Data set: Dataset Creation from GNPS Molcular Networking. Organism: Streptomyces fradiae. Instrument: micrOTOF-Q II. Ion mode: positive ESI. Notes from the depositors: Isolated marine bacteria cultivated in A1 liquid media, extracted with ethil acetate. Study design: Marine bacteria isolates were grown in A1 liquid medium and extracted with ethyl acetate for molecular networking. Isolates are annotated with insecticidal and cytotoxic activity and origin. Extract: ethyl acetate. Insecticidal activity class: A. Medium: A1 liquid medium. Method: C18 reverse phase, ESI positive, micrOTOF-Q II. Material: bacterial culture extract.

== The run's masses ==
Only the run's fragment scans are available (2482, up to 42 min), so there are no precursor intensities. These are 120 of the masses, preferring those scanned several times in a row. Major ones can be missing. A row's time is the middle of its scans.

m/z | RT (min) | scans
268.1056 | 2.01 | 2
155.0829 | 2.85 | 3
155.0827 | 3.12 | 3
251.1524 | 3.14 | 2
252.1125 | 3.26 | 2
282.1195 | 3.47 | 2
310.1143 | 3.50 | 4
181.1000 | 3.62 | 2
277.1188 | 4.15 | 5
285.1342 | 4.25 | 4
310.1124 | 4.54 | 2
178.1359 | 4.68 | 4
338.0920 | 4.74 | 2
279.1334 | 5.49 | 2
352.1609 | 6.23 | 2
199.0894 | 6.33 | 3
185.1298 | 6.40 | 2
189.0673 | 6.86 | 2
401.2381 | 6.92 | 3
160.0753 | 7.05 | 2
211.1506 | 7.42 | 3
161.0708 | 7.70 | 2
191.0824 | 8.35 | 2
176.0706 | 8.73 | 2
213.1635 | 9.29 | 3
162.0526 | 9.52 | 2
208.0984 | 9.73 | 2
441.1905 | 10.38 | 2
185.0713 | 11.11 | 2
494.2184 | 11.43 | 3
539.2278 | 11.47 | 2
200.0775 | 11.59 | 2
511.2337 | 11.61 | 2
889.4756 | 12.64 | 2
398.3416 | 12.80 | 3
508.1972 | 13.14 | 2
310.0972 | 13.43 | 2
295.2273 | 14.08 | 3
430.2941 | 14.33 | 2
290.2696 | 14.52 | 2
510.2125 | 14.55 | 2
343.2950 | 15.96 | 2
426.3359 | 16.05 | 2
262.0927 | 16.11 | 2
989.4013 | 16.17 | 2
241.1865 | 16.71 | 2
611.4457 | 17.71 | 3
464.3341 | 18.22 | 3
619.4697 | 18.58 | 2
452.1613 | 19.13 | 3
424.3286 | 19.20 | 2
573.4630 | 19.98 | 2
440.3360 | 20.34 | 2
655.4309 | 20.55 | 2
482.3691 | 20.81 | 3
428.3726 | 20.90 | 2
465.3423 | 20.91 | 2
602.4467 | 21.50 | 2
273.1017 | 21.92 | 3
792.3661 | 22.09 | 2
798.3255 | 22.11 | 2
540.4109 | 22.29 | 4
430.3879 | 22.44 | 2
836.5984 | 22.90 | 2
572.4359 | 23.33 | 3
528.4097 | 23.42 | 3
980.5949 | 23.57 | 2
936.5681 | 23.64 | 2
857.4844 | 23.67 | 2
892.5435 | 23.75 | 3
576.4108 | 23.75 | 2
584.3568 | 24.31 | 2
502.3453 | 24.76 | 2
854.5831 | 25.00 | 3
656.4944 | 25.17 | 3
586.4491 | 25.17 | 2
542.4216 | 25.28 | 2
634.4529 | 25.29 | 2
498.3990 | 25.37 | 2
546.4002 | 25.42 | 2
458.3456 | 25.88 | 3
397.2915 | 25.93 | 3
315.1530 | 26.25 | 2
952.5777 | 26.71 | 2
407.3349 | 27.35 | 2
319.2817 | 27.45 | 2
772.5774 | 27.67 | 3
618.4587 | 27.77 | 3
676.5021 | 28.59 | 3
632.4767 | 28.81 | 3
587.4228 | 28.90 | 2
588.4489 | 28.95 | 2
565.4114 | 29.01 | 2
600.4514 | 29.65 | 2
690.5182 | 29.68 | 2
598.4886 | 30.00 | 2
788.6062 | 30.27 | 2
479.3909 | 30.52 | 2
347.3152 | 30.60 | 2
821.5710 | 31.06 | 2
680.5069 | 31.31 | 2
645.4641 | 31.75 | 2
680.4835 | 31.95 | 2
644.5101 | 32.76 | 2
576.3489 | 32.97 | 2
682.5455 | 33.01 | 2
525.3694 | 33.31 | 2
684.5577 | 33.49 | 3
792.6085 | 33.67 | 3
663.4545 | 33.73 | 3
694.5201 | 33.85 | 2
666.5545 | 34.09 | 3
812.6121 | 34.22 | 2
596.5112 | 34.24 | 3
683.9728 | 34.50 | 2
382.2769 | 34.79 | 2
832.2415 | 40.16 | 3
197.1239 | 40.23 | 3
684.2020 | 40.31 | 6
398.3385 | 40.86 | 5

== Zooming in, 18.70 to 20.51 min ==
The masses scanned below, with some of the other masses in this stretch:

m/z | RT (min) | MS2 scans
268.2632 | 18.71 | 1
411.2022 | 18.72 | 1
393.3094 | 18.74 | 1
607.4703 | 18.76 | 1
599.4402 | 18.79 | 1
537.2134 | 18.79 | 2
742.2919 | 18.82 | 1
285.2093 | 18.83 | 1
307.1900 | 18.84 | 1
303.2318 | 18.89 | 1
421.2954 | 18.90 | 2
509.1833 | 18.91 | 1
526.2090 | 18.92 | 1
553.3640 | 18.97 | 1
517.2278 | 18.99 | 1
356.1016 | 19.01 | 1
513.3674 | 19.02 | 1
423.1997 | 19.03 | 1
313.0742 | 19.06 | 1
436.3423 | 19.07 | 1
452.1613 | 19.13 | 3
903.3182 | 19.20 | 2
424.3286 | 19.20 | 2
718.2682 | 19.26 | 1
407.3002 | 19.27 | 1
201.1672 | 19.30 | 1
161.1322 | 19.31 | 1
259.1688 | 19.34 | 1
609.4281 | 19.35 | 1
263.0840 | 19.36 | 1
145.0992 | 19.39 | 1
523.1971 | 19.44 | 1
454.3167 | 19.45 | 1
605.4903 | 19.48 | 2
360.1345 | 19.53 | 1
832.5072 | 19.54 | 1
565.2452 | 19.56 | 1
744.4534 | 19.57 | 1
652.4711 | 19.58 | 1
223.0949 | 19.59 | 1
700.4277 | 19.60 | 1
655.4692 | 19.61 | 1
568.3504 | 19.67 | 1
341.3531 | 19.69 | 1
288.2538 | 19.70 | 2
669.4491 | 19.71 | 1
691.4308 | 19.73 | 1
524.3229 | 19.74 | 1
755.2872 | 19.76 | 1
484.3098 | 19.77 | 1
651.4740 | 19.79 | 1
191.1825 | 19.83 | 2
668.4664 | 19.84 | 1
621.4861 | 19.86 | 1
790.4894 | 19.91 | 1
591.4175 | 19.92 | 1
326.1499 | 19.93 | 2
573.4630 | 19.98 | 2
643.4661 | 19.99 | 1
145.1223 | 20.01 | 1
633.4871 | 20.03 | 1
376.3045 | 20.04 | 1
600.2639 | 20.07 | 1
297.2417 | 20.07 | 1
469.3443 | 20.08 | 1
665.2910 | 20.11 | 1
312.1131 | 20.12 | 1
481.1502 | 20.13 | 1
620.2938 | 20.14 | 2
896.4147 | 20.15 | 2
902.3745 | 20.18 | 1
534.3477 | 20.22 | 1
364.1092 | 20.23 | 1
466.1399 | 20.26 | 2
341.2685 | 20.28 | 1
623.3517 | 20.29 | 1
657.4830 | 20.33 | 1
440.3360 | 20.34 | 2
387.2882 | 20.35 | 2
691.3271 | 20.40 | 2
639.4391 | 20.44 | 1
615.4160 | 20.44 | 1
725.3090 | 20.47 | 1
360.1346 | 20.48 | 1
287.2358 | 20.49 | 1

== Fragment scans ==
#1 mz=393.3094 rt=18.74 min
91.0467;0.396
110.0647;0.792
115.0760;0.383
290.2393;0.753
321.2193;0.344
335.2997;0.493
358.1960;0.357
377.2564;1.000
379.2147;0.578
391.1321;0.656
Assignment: Best ion formula, uncertain: C21H42N2NaO3+. Another ion of the same compound would help confirm this. Much of the strong signal is not assigned to this ion.

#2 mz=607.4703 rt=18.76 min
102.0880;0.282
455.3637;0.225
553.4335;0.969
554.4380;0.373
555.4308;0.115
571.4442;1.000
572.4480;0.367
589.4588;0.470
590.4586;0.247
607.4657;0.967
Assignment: Best ion formula, uncertain: C35H63N2O6+.
Assigned peaks:
  607.4657 precursor
  589.4588 C35H61N2O5+ (H2O lost)
  571.4442 C35H59N2O4+ (2 H2O lost)
  555.4308 C31H59N2O6+ (C4H4 lost)
  553.4335 C35H57N2O3+ (3 H2O lost)

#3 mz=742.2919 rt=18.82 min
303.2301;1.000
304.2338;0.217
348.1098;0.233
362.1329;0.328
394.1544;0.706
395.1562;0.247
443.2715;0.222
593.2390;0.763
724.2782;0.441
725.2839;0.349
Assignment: Tentative formulas, best first: C34H48NO17+ 0.66. Under C34H48NO17+: fragment formulas: 724.2782 C34H46NO16+, 303.2301 C20H31O2+. Losses from the precursor: H2O to 724.2782.

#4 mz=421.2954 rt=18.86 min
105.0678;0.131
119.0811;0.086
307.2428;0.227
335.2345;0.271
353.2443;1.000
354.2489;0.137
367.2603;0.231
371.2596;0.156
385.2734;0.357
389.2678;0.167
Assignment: Tentatively COC(=O)CCC(C)C1CCC2C3C(O)CC4CC(O)CCC4(C)C3CC(=O)C12C or a related isomer (C25H40O5, [M+H]+). Class: Steroids and steroid derivatives.
Assigned peaks:
  389.2678 C24H37O4+ (CH4O lost)
  385.2734 C25H37O3+ (2 H2O lost)
  371.2596 C24H35O3+
  367.2603 C25H35O2+ (3 H2O lost)
  353.2443 C24H33O2+
  335.2345 C24H31O+
  105.0678 C8H9+
Ranked candidates for C25H40O5 [M+H]+:
  COC(=O)CCC(C)C1CCC2C3C(O)CC4CC(O)CCC4(C)C3CC(=O)C12C, p=0.38
  COC(=O)CCC(C)C1CCC2C3CCC4CC(O)CCC4(C)C3C(O)C(=O)C12C, p=0.07
  other, p=0.55

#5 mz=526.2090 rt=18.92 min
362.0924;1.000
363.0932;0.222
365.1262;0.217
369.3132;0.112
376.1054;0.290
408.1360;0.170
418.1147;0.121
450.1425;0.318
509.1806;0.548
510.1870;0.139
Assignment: Losses from the precursor: NH3 to 509.1806.

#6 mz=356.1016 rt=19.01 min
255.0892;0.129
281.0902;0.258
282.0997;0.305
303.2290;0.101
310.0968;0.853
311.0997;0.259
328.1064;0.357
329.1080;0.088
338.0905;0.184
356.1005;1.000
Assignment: C21H14N3O3+; most likely C21H13N3O3 as [M+H]+. No structure assigned.
Assigned peaks:
  356.1005 precursor
  338.0905 C21H12N3O2+ (H2O lost)
  328.1064 C20H14N3O2+ (CO lost)
  310.0968 C20H12N3O+ (CH2O2 lost)
  282.0997 C19H12N3+ (C2H2O3 lost)
  255.0892 C18H11N2+
Ranked candidates for C21H13N3O3 [M+H]+:
  O=C(O)c1cc2c([nH]c3ccccc32)c(=O)c(-c2c[nH]c3ccccc23)n1, p=0.33
  Pityriacitrin B, O=C(O)c1cc2c([nH]c3ccccc32)c(C(=O)c2c[nH]c3ccccc23)n1, p=0.04
  other, p=0.63

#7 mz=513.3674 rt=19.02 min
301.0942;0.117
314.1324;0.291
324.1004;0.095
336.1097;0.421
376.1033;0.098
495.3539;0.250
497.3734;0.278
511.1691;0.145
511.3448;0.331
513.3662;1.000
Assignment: Losses from the precursor: H2O to 495.3539.

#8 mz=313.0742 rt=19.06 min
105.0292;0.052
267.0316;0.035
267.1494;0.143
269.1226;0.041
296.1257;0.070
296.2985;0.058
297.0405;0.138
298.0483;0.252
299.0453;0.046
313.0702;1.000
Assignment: Best ion formula, uncertain: C17H13O6+. A better scan would help confirm this.

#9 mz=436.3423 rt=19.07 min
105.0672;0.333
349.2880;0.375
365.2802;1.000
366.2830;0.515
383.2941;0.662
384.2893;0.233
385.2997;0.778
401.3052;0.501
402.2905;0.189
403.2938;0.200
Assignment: Best ion formula, uncertain: C26H46NO4+.
Assigned peaks:
  401.3052 C26H41O3+ (H2O + NH3 lost)
  384.2893 C25H38NO2+
  383.2941 C26H39O2+ (2 H2O + NH3 lost)
  365.2802 C26H37O+

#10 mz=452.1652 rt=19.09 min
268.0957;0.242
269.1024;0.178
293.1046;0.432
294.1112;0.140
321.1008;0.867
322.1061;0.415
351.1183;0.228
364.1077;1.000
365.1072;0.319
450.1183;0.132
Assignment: C27H22N3O4+; most likely C27H21N3O4 as [M+H]+. No structure assigned. Class: Indoles and derivatives.
Assigned peaks:
  364.1077 C23H14N3O2+ (C4H8O2 lost)
  321.1008 C22H13N2O+
  294.1112 C18H16NO3+
  293.1046 C21H13N2+
  268.0957 C16H14NO3+

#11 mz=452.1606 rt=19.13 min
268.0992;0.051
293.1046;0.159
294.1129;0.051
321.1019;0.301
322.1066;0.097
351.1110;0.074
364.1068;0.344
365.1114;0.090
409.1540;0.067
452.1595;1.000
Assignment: C27H22N3O4+; most likely C27H21N3O4 as [M+H]+. No structure assigned. Class: Indoles and derivatives.
Assigned peaks:
  452.1595 precursor
  409.1540 C26H21N2O3+ (HNCO lost)
  364.1068 C23H14N3O2+ (C4H8O2 lost)
  351.1110 C23H15N2O2+
  321.1019 C22H13N2O+
  294.1129 C18H16NO3+
  293.1046 C21H13N2+

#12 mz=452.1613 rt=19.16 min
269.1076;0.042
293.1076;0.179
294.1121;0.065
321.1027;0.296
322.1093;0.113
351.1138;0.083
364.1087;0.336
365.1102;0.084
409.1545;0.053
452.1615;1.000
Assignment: C27H22N3O4+; most likely C27H21N3O4 as [M+H]+. No structure assigned. Class: Indoles and derivatives.
Assigned peaks:
  452.1615 precursor
  409.1545 C26H21N2O3+ (HNCO lost)
  364.1087 C23H14N3O2+ (C4H8O2 lost)
  351.1138 C23H15N2O2+
  321.1027 C22H13N2O+
  293.1076 C21H13N2+
  269.1076 C19H13N2+

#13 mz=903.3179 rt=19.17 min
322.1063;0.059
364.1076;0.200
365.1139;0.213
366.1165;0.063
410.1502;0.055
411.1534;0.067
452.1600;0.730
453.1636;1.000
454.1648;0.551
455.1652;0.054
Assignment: Elutes with scan 10, and the two masses fit one molecule, C27H21N3O4, as [M+H]+ there and [2M+H]+ here. That would make the ion C54H43N6O8+.

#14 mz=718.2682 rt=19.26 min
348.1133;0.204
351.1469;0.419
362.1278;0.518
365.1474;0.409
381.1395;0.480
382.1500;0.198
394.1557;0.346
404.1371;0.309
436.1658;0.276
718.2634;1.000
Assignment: Tentative formulas, best first: C35H44NO15+ 0.11. Losses from the precursor: C12H20O10 to 394.1557.

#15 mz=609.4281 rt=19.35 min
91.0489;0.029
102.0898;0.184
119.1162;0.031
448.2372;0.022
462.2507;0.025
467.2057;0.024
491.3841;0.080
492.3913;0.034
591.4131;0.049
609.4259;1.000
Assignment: Losses from the precursor: H2O to 591.4131. Fragments with one fitting formula: 119.1162 C5H15N2O+.

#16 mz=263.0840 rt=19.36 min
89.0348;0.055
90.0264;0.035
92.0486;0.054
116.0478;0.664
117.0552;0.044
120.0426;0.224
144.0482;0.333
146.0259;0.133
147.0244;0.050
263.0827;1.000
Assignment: Tentative formulas, best first: C13H15N2O2S+ 0.50.

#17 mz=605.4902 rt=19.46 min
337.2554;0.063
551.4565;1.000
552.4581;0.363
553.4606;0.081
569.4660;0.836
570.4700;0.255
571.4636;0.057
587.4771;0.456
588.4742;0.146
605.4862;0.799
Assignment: C36H65N2O5+; most likely C36H64N2O5 as [M+H]+. No structure assigned. Class: Steroids and steroid derivatives.
Assigned peaks:
  605.4862 precursor
  587.4771 C36H63N2O4+ (H2O lost)
  569.4660 C36H61N2O3+ (2 H2O lost)
  551.4565 C36H59N2O2+ (3 H2O lost)

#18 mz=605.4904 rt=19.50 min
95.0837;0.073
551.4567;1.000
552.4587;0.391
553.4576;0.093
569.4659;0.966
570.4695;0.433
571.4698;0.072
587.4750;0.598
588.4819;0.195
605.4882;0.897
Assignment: C36H65N2O5+; most likely C36H64N2O5 as [M+H]+. No structure assigned. Class: Steroids and steroid derivatives.
Assigned peaks:
  605.4882 precursor
  587.4750 C36H63N2O4+ (H2O lost)
  569.4659 C36H61N2O3+ (2 H2O lost)
  553.4576 C32H61N2O5+ (C4H4 lost)
  551.4567 C36H59N2O2+ (3 H2O lost)
  95.0837 C7H11+

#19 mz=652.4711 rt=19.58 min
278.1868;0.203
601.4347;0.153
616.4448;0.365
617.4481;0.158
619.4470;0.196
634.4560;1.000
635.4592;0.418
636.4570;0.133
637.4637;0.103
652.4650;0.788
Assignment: Tentative formulas, best first: C37H67NO6P+ 0.21. Losses from the precursor: H2O to 634.4560, 2 H2O to 616.4448.

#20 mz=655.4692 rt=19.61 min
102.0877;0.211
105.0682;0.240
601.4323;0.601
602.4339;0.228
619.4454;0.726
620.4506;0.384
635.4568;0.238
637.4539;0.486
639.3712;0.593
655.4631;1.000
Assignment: Losses from the precursor: H2O to 637.4539, HF to 635.4568, 2 H2O to 619.4454, 3 H2O to 601.4323.

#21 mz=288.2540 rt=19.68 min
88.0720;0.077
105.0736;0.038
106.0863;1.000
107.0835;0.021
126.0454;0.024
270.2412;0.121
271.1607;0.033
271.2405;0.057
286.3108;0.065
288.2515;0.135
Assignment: Tentatively Lauryl diethanolamide, CCCCCCCCCCCC(=O)N(CCO)CCO or a related isomer (C16H33NO3, [M+H]+). A better scan would help confirm this.
Assigned peaks:
  288.2515 precursor
  270.2412 C16H32NO2+ (H2O lost)
  106.0863 C4H12NO2+

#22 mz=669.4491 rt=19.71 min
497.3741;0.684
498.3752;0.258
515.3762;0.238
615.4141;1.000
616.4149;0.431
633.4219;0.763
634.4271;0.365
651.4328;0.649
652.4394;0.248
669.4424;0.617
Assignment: Losses from the precursor: H2O to 651.4328, 2 H2O to 633.4219, 3 H2O to 615.4141.

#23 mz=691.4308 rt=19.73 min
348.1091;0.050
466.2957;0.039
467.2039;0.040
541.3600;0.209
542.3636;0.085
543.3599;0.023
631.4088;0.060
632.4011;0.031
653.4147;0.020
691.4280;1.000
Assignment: Tentative formulas, best first: C39H60N2NaO7+ 0.16; C41H59N2O7+ 0.12. Losses from the precursor: C2H4O2 to 631.4088.

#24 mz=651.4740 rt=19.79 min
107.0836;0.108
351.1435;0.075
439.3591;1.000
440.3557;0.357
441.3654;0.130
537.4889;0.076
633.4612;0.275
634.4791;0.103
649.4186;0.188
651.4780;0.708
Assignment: Tentative formulas, best first: C40H63N2O5+ 0.46. Losses from the precursor: H2O to 633.4612.

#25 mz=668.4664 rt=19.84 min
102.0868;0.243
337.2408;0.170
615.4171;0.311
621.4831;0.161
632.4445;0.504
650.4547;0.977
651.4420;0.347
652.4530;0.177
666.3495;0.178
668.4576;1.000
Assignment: Tentative formulas, best first: C35H67NNaO9+ 0.12. Losses from the precursor: H2O to 650.4547, 2 H2O to 632.4445.

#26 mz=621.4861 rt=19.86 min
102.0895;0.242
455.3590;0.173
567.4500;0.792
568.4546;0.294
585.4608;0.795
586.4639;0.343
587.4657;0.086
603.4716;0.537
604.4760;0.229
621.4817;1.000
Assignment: Best ion formula, uncertain: C36H65N2O6+.
Assigned peaks:
  621.4817 precursor
  603.4716 C36H63N2O5+ (H2O lost)
  585.4608 C36H61N2O4+ (2 H2O lost)
  567.4500 C36H59N2O3+ (3 H2O lost)
  102.0895 C5H12NO+
Ranked candidates for C36H64N2O6 [M+H]+:
  CC(CCC(=O)O)C1CCC2C3C(O)CC4CC(OC(=O)CCCCCCCCCNCCN)CCC4(C)C3CC(O)C12C, p=0.10
  other, p=0.90

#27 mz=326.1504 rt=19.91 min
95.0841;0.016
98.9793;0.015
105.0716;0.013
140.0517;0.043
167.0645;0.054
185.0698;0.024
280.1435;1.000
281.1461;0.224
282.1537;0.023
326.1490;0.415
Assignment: C18H20N3O3+; most likely C18H19N3O3 as [M+H]+. No structure assigned. A better scan would help confirm this.
Assigned peaks:
  326.1490 precursor
  280.1435 C17H18N3O+ (CH2O2 lost)
Ranked candidates for C18H19N3O3 [M+H]+:
  CCC(C)C(NC(=O)c1cc2c(cn1)[nH]c1ccccc12)C(=O)O, p=0.10
  CCC(C)C(NC(=O)c1nccc2c1[nH]c1ccccc12)C(=O)O (in silico), p=0.09
  CC(C)CC(NC(=O)c1cc2c(cn1)[nH]c1ccccc12)C(=O)O, p=0.04
  other, p=0.77

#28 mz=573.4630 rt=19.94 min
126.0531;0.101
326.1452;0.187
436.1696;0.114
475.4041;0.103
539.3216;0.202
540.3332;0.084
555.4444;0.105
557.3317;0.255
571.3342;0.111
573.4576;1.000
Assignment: Unknown.

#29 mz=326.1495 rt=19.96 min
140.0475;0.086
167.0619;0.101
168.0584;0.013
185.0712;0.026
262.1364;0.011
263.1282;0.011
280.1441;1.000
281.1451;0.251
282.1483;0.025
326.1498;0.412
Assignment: C18H20N3O3+; most likely C18H19N3O3 as [M+H]+. No structure assigned.
Assigned peaks:
  326.1498 precursor
  280.1441 C17H18N3O+ (CH2O2 lost)
  140.0475 C10H6N+
Ranked candidates for C18H19N3O3 [M+H]+:
  CC(C)CC(NC(=O)c1cc2c(cn1)[nH]c1ccccc12)C(=O)O, p=0.09
  CCC(C)C(NC(=O)c1cc2c(cn1)[nH]c1ccccc12)C(=O)O, p=0.05
  other, p=0.86

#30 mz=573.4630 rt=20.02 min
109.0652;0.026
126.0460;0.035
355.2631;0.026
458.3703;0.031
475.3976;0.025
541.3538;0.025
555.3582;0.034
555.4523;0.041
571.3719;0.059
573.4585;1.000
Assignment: Losses from the precursor: H2O to 555.4523.

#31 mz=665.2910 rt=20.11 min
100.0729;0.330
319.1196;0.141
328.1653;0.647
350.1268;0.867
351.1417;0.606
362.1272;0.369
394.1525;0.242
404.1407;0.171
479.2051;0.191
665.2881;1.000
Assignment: Unassigned.

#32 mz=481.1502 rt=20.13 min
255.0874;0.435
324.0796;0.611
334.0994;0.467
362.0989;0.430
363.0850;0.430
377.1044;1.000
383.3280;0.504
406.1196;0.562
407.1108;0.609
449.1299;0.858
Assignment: Tentative formulas, best first: C27H21N4O5+ 0.15. Losses from the precursor: C2H5NO2 to 406.1196.

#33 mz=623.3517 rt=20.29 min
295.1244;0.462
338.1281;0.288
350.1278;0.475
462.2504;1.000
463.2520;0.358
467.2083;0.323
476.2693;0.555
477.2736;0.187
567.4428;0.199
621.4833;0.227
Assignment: Tentative formulas, best first: C39H47N2O5+ 0.09.

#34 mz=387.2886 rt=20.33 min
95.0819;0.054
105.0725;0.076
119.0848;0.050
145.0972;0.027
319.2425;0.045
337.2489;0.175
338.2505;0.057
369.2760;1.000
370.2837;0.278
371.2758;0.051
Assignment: Tentatively Cholic Acid, Methyl Ester, COC(=O)CCC(C)C1CCC2C3C(O)CC4CC(O)CCC4(C)C3CC(O)C12C or a related isomer (C25H42O5, [M+H-2H2O]+). Class: Steroids and steroid derivatives.
Assigned peaks:
  369.2760 C25H37O2+ (H2O lost)
  337.2489 C24H33O+
  319.2425 C24H31+
  119.0848 C9H11+
Ranked candidates:
  Cholic Acid, Methyl Ester, COC(=O)CCC(C)C1CCC2C3C(O)CC4CC(O)CCC4(C)C3CC(O)C12C as [M+H-2H2O]+, p=0.23
  COC(=O)CCC(C)C1CCC2C3C(O)CC4CC=CCC4(C)C3CC(O)C12C as [M+H-H2O]+, p=0.06
  other, p=0.71

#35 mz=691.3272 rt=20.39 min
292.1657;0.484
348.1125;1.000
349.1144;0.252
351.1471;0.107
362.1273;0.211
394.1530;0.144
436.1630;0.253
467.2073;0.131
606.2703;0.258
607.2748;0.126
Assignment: Not annotated.

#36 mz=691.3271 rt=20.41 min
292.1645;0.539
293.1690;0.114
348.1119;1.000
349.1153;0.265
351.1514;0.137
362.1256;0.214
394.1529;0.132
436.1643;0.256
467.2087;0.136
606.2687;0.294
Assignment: No annotation.

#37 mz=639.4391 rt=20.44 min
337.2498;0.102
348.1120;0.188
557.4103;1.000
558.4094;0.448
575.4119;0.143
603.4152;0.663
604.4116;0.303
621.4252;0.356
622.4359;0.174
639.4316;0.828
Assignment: Tentative formulas, best first: C38H59N2O6+ 0.55. The first would be C38H58N2O6 as [M+H]+. Under C38H59N2O6+: assigned product ions: 621.4252 C38H57N2O5+, 603.4152 C38H55N2O4+, 558.4094 C34H56NO5+, 557.4103 C37H53N2O2+. Losses from the precursor: H2O to 621.4252, 2 H2O to 603.4152.

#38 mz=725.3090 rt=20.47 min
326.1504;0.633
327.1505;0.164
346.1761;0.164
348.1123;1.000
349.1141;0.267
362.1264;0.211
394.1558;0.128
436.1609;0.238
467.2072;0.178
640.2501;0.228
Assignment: Tentative formulas, best first: C29H49N4O17+ 0.12.

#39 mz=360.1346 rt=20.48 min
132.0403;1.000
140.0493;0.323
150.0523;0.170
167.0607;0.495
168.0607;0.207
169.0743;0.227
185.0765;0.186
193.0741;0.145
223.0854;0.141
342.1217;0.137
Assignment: Tentative formulas, best first: C21H18N3O3+ 0.59. Under C21H18N3O3+: assigned product ions: 342.1217 C21H16N3O2+, 223.0854 C14H11N2O+, 193.0741 C13H9N2+, 169.0743 C11H9N2+, 167.0607 C11H7N2+, 150.0523 C8H8NO2+, 140.0493 C10H6N+, 132.0403 C3H6N3O3+. Losses from the precursor: H2O to 342.1217.

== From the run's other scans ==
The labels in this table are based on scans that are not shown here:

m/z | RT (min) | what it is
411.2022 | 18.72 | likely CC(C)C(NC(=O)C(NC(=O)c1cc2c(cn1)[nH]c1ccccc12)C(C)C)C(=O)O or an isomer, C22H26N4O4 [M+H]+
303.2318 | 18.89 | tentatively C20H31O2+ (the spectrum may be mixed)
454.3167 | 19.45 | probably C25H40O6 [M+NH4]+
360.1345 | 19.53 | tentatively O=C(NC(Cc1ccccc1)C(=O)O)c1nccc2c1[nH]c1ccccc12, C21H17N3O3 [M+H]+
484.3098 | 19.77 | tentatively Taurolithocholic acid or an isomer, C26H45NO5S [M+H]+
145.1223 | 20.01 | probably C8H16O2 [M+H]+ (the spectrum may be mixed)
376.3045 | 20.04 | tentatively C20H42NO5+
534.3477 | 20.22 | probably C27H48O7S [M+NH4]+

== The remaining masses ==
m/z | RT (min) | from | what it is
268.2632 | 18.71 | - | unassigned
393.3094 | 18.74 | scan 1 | tentatively C21H42N2NaO3+ (the spectrum may be mixed)
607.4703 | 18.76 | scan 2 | tentatively C35H63N2O6+
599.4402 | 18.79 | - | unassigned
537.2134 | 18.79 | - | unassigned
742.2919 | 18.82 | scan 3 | unassigned
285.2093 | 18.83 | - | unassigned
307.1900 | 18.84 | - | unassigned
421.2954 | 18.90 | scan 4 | tentatively COC(=O)CCC(C)C1CCC2C3C(O)CC4CC(O)CCC4(C)C3CC(=O)C12C or an isomer, C25H40O5 [M+H]+
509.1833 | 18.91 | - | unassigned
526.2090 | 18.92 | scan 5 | unassigned
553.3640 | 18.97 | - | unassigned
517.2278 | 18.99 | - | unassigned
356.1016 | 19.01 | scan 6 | probably C21H13N3O3 [M+H]+
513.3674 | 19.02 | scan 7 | unassigned
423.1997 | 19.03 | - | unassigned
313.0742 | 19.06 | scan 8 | tentatively C17H13O6+
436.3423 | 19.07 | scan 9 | tentatively C26H46NO4+
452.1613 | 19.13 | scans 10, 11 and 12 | probably C27H21N3O4 [M+H]+
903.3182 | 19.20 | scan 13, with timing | probably [2M+H]+ of the molecule that gives 452.1613 (C27H21N3O4)
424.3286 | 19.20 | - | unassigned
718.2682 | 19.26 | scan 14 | unassigned
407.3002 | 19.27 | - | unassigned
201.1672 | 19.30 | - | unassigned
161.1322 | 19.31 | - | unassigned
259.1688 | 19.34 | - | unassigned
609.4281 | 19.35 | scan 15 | unassigned
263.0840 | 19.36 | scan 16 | unassigned
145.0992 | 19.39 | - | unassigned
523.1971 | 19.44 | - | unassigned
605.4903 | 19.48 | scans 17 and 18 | probably C36H64N2O5 [M+H]+
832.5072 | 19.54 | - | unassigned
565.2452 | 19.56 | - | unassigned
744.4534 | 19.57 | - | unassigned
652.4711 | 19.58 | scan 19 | unassigned
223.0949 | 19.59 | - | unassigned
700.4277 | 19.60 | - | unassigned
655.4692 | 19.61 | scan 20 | unassigned
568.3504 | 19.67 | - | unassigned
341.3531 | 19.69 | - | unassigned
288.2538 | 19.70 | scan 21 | tentatively Lauryl diethanolamide or an isomer, C16H33NO3 [M+H]+, usually a lab contaminant
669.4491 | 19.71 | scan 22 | unassigned
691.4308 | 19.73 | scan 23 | unassigned
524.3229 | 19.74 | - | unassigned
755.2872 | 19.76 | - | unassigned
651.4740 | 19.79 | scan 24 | unassigned
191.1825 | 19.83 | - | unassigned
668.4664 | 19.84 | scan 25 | unassigned
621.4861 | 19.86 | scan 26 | tentatively C36H65N2O6+
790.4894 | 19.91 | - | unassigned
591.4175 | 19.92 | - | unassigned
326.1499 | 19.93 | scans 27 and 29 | probably C18H19N3O3 [M+H]+
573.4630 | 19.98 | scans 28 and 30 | unassigned
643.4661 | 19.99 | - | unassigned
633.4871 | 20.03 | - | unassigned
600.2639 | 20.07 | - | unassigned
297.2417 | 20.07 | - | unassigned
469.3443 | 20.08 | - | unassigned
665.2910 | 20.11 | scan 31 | unassigned
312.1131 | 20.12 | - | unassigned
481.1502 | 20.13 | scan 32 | unassigned
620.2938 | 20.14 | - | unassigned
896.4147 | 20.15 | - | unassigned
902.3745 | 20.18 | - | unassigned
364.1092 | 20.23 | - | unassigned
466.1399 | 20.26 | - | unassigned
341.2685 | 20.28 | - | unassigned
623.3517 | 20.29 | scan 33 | unassigned
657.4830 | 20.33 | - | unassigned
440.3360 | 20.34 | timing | probably [M+NH4]+ of the molecule that gives 387.2882 (tentatively Cholic Acid, Methyl Ester or an isomer)
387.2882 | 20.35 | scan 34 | tentatively Cholic Acid, Methyl Ester or an isomer, C25H42O5 [M+H-2H2O]+
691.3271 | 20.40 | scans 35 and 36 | unassigned
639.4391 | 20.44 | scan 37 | unassigned
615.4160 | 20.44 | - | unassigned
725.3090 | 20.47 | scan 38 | unassigned
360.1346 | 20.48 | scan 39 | unassigned
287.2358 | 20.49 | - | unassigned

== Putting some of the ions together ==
- At 19.13 min, 2 masses probably come from one molecule, C27H21N3O4: 452.1613 [M+H]+ and 903.3182 [2M+H]+.
- At 20.35 min, 2 masses probably come from one molecule, tentatively Cholic Acid, Methyl Ester or an isomer (C25H42O5): 387.2882 [M+H-2H2O]+ and 440.3360 [M+NH4]+.